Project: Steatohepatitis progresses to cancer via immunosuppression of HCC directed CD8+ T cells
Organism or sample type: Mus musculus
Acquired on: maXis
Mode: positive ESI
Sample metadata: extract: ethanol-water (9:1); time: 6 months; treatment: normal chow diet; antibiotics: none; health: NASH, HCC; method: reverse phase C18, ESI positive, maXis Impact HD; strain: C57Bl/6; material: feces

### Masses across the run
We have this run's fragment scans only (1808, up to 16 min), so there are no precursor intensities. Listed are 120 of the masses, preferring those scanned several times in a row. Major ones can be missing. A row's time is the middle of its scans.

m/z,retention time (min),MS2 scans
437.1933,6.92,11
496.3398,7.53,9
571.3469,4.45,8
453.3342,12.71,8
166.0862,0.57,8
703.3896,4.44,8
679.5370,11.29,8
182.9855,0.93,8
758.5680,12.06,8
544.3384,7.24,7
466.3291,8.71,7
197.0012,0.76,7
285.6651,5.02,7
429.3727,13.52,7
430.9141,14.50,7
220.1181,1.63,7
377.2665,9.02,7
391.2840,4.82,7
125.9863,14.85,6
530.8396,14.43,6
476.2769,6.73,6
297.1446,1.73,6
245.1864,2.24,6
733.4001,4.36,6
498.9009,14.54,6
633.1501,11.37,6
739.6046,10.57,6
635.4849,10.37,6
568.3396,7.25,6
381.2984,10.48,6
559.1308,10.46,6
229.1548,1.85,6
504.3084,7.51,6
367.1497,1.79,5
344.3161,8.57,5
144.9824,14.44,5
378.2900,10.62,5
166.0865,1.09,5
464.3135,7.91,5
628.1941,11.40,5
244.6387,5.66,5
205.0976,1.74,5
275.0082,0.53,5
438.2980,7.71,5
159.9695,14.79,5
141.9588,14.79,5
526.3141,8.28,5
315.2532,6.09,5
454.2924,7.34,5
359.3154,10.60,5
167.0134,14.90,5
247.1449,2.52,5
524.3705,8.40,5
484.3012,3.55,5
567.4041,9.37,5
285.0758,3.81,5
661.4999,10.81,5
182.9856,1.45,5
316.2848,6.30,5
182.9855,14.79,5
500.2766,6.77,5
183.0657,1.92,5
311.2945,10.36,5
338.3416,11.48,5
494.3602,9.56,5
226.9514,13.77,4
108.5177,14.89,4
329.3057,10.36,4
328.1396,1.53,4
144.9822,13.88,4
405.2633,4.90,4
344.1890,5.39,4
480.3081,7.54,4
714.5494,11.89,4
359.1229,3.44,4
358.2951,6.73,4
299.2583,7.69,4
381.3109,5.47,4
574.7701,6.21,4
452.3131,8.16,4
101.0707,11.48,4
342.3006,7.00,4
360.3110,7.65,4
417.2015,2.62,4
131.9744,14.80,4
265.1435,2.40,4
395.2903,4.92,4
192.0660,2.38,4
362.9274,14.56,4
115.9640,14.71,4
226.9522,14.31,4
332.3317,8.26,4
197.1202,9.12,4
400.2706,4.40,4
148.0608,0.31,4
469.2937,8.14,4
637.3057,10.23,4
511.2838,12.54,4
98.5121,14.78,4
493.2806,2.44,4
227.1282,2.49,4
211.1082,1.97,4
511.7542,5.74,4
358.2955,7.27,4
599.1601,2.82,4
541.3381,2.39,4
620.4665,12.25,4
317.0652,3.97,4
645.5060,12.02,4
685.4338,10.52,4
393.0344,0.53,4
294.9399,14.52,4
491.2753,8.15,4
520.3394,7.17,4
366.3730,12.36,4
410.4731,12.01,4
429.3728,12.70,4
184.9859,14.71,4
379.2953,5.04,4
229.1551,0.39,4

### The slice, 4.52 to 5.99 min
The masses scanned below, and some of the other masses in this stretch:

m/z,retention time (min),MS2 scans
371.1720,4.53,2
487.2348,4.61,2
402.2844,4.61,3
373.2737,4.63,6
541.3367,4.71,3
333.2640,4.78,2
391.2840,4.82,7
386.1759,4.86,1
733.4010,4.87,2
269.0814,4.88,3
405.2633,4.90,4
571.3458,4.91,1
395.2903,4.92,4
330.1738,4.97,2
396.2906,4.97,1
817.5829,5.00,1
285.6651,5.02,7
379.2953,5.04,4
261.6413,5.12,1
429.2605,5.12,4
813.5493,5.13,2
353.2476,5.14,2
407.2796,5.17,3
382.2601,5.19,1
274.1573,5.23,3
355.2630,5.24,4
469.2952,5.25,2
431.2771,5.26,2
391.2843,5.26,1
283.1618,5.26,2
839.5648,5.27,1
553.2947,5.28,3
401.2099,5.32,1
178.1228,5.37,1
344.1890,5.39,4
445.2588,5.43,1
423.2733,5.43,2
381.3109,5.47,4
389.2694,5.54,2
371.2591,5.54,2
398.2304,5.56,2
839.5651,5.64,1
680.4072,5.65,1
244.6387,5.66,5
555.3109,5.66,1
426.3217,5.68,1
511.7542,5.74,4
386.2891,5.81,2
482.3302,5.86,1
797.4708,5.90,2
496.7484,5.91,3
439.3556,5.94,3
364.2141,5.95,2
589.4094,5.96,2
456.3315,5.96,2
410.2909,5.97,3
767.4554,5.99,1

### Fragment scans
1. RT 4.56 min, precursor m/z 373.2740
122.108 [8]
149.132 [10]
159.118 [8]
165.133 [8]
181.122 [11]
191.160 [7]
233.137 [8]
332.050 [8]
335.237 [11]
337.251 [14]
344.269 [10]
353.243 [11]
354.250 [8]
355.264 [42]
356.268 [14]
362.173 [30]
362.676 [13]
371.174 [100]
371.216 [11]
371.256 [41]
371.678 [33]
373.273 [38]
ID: Mass differences fit H2O to 355.264, 2 H2O to 337.251. Peaks explained: 355.264 C24H35O2+, 337.251 C24H33O+, 181.122 C11H17O2+, 159.118 C12H15+, 149.132 C11H17+. Best ion formula, uncertain: C24H37O3+. Possibly formed in the source.

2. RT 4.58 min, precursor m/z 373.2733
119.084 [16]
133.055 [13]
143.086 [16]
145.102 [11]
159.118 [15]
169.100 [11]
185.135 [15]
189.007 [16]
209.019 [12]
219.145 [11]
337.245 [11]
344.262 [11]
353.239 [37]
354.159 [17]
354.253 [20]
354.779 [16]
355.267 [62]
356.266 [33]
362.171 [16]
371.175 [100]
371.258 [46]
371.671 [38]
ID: Low-mass fragments fit 145.102 C11H13+. Formula: undetermined. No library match.

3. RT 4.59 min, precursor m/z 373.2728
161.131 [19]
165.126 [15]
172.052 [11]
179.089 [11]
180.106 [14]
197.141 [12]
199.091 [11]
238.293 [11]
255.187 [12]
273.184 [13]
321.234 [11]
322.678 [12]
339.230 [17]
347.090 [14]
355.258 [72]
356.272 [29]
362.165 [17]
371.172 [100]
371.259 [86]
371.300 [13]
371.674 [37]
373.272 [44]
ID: Composition C24H37O3+; not identified further. This scan alone may not settle the call.

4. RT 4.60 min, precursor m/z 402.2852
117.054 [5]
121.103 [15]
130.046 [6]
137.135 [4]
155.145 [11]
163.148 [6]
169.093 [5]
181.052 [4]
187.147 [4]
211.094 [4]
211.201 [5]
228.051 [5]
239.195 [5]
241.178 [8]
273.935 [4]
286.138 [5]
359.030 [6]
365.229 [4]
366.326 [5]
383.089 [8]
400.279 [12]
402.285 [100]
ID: Composition C21H40NO6+; not identified further. This scan alone may not settle the call.

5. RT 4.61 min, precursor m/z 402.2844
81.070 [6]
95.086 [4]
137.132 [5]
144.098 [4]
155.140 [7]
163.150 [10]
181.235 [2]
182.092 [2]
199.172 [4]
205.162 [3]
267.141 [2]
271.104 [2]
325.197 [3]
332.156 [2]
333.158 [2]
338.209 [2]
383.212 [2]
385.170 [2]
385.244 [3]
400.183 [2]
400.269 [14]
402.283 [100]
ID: Composition C21H40NO6+; not identified further. This scan alone may not settle the call.

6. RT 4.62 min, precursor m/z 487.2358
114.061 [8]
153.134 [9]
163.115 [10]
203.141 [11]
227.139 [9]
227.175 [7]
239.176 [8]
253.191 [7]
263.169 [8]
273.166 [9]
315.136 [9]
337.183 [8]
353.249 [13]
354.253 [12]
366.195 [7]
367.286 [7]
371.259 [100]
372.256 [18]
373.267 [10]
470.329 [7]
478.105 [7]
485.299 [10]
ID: Best ion formula, uncertain: C24H39O8S+. Likely class: Steroids and steroid derivatives. This scan alone may not settle the call.
Chance of each structure for C24H38O8S [M+H]+:
CC(CCC(=O)O)C1CCC2C3C(OS(=O)(=O)O)CC4CC(=O)CCC4(C)C3CC(O)C12C 0.25
something else 0.75

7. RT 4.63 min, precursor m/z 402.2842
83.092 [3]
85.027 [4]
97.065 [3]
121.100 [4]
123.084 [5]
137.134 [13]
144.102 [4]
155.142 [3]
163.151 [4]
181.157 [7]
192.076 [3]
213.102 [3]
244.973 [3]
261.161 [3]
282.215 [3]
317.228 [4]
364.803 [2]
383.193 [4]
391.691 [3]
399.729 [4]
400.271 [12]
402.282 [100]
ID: Composition C21H40NO6+; not identified further. This scan alone may not settle the call.

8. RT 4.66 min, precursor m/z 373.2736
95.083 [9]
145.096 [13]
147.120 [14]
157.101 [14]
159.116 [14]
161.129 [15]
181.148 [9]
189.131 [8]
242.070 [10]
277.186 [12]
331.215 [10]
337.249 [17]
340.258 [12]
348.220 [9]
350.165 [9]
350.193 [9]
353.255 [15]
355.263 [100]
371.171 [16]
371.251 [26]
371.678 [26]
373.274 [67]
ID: Mass differences fit H2O to 355.263. Composition C24H37O3+; not identified further.

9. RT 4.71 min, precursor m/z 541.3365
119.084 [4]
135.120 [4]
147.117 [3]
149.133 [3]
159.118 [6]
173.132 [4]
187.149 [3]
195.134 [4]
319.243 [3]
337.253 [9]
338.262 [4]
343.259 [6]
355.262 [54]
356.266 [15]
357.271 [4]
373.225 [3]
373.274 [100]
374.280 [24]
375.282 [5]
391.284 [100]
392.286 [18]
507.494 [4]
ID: Fragment formulas: 391.284 C24H39O4+, 373.274 C24H37O3+. C29H49O9+; most likely C29H48O9 as [M+H]+. No structure assigned.

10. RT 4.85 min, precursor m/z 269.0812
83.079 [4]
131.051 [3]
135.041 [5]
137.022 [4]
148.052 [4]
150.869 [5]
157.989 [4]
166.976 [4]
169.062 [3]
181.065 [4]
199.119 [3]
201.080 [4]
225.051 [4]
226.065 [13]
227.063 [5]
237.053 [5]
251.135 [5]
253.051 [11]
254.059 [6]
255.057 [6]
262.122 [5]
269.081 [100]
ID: Mass differences fit CH4O to 237.053. Fragments: 253.051 C15H9O4+, 237.053 C15H9O3+, 137.022 C7H5O3+. C16H13O4+; most likely C16H12O4 as [M+H]+. No structure assigned.

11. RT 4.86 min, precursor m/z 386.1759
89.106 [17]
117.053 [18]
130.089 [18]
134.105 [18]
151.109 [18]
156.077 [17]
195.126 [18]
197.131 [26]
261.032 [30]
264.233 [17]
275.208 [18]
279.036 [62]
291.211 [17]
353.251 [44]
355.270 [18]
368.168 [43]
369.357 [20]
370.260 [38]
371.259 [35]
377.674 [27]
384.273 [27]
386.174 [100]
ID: Low-mass fragments fit 117.053 C5H9O3+, 89.106 C4H13N2+. Formula: undetermined. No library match.

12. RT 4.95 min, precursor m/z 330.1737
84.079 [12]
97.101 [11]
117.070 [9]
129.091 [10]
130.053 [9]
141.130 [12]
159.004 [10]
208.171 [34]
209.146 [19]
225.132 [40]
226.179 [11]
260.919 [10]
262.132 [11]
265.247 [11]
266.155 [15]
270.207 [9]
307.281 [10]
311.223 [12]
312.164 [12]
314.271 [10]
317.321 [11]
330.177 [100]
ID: Mass differences fit H2O to 312.164. Best ion formula, uncertain: C16H28NO4S+. This scan alone may not settle the call.

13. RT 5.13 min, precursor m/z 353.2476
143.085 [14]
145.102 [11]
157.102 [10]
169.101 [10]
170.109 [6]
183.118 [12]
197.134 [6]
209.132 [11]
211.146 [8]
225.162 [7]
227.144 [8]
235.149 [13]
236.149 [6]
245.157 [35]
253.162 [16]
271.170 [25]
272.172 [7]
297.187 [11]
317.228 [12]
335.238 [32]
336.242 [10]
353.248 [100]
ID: Mass differences fit H2O to 335.238, 2 H2O to 317.228, C4H8 to 297.187. Peaks explained: 335.238 C24H31O+, 271.170 C18H23O2+, 235.149 C18H19+, 143.085 C11H11+. Composition C24H33O2+; not identified further.

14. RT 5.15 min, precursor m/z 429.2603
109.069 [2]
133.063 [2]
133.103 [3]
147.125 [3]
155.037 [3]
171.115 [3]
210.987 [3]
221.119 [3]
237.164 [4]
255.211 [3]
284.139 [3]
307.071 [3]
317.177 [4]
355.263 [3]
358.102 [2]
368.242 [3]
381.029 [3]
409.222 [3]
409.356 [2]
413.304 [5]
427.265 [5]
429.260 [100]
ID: Best ion formula, uncertain: C24H38NaO5+. This scan alone may not settle the call.

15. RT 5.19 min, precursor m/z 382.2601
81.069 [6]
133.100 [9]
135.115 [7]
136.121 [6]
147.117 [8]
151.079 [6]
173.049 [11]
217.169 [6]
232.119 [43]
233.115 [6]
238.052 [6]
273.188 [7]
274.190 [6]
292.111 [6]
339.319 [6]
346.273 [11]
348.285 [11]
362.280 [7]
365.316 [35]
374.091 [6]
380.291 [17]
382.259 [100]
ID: Best ion formula, uncertain: C21H36NO5+. This scan alone may not settle the call.

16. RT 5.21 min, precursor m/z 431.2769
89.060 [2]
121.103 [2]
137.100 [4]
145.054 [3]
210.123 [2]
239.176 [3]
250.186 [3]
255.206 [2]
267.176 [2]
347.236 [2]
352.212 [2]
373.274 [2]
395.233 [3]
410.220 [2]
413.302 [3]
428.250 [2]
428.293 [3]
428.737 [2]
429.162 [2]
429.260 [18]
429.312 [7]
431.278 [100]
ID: Best ion formula, uncertain: C24H40NaO5+. This scan alone may not settle the call.

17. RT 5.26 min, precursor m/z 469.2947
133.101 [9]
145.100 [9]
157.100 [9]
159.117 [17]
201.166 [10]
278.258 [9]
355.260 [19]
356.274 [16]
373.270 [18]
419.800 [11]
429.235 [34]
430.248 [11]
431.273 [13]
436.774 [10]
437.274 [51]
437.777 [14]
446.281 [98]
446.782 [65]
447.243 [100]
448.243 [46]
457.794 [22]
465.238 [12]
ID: Best ion formula, uncertain: C29H41O5+. This ion alone may not settle the call. Much of the strong signal is not assigned to this ion.

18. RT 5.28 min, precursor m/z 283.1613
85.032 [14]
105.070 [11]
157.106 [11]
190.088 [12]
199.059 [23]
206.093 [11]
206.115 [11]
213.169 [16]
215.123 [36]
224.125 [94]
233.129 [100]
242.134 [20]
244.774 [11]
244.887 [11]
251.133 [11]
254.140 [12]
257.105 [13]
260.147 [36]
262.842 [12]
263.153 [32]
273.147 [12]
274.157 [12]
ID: Mass differences fit CH4O to 251.133. Best ion formula, uncertain: C12H24N2NaO4+. This scan alone may not settle the call. Much of the strong signal is not assigned to this ion.

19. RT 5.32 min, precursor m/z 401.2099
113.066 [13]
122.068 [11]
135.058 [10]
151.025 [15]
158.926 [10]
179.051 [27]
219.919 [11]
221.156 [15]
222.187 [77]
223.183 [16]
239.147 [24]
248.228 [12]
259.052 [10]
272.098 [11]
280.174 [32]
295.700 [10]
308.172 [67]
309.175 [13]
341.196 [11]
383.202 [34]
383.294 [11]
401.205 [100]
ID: Mass differences fit H2O to 383.202. Formula: undetermined. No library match.

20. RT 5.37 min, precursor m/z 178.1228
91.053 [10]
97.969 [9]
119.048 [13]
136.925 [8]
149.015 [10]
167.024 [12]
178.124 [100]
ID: Mass differences fit C3H9N to 119.048. Best ion formula, uncertain: C11H16NO+.

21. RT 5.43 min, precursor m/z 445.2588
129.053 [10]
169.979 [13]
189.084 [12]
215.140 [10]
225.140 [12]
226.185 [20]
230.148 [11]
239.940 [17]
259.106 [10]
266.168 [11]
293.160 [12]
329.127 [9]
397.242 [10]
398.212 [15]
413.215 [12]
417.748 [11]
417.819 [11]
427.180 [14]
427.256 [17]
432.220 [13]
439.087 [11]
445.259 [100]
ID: Best ion formula, uncertain: C24H38NaO6+. This scan alone may not settle the call. Much of the strong signal is not assigned to this ion.

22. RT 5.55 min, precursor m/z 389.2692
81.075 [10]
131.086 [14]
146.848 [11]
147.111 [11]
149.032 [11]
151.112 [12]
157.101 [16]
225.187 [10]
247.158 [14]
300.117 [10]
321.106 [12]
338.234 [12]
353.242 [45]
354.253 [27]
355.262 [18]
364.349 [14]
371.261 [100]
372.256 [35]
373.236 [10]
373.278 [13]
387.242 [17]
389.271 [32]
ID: Mass differences fit H2O to 371.261. Peaks explained: 371.261 C24H35O3+, 157.101 C12H13+, 151.112 C10H15O+, 131.086 C10H11+. Best ion formula, uncertain: C24H37O4+.

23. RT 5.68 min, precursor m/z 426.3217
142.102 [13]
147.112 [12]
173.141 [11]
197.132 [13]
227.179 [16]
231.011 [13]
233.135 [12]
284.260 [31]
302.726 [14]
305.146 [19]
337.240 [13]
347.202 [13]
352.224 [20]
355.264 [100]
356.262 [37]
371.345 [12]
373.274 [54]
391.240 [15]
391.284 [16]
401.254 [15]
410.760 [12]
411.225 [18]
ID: Mass differences fit H2O + NH3 to 391.284. Best ion formula, uncertain: C24H44NO5+.

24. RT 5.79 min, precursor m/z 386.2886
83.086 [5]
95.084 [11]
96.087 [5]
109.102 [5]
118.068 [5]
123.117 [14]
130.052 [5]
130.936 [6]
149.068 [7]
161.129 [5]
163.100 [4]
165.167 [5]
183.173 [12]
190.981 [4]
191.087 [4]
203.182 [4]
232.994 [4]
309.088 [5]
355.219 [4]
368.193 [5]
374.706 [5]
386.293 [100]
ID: Best ion formula, uncertain: C21H40NO5+. This scan alone may not settle the call.

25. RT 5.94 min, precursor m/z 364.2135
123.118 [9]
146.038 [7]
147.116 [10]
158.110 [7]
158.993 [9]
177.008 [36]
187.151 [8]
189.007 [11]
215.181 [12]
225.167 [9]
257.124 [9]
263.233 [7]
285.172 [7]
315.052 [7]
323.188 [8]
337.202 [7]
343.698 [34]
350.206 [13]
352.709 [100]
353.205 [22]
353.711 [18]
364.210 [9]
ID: Low-mass fragments fit 123.118 C9H15+. Formula: undetermined. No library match.

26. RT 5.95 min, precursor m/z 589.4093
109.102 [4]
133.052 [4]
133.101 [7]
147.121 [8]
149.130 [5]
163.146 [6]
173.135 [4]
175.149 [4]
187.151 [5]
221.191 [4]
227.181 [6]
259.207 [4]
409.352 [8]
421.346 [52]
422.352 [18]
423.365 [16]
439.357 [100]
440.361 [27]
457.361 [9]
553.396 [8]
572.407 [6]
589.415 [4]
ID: C35H57O7+; most likely C35H56O7 as [M+H]+. No structure assigned.

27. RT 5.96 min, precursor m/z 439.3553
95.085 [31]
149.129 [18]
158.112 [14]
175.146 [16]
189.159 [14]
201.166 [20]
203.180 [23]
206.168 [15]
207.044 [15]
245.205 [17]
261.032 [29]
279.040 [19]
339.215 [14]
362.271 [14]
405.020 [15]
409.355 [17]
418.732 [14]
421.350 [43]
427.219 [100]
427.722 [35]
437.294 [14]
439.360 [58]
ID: Peaks explained: 421.350 C30H45O+, 95.085 C7H11+. Best ion formula, uncertain: C30H47O2+. Much of the strong signal is not assigned to this ion.

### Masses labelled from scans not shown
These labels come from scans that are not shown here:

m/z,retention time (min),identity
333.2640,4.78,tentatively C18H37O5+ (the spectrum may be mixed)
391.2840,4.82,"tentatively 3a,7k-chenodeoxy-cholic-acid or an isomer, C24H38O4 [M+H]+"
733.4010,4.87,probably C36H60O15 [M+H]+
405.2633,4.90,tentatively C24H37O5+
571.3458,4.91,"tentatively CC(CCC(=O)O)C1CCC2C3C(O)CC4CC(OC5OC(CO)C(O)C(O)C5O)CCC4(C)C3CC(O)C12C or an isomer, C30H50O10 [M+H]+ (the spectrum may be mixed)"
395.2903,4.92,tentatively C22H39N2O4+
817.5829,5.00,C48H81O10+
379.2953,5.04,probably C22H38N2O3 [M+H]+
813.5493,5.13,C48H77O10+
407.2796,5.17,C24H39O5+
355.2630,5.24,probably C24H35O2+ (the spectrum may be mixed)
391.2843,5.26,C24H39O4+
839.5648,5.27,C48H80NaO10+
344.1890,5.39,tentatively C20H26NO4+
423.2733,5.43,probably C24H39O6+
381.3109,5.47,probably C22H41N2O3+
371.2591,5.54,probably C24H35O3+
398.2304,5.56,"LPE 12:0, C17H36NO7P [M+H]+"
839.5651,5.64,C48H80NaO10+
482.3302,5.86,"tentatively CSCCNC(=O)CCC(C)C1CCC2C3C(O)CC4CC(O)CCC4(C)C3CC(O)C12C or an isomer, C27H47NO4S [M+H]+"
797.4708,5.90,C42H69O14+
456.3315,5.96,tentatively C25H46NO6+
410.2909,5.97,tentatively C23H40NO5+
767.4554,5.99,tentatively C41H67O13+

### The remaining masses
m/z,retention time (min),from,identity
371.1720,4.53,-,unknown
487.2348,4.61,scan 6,tentatively C24H39O8S+
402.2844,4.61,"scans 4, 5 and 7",probably C21H40NO6+
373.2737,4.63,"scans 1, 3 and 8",tentatively C24H37O3+
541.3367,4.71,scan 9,probably C29H48O9 [M+H]+
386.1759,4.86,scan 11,unknown
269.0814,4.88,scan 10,probably C16H12O4 [M+H]+
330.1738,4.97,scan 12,tentatively C16H28NO4S+
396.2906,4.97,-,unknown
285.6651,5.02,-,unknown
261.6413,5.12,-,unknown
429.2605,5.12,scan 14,tentatively C24H38NaO5+
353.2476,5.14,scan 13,C24H33O2+
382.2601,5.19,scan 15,tentatively C21H36NO5+
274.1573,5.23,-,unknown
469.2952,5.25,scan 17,tentatively C29H41O5+ (the spectrum may be mixed)
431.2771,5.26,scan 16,tentatively C24H40NaO5+
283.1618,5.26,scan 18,tentatively C12H24N2NaO4+ (the spectrum may be mixed)
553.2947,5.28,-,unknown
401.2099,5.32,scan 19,unknown
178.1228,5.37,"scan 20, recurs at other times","tentatively C11H16NO+ (perhaps background, or a peak's tail)"
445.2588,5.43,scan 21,tentatively C24H38NaO6+ (the spectrum may be mixed)
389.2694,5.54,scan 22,tentatively C24H37O4+
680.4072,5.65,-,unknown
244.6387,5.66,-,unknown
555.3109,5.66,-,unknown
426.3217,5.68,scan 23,tentatively C24H44NO5+
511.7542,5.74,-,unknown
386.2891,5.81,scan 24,tentatively C21H40NO5+
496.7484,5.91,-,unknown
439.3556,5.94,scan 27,tentatively C30H47O2+ (the spectrum may be mixed)
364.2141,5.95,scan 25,unknown
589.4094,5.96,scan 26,probably C35H56O7 [M+H]+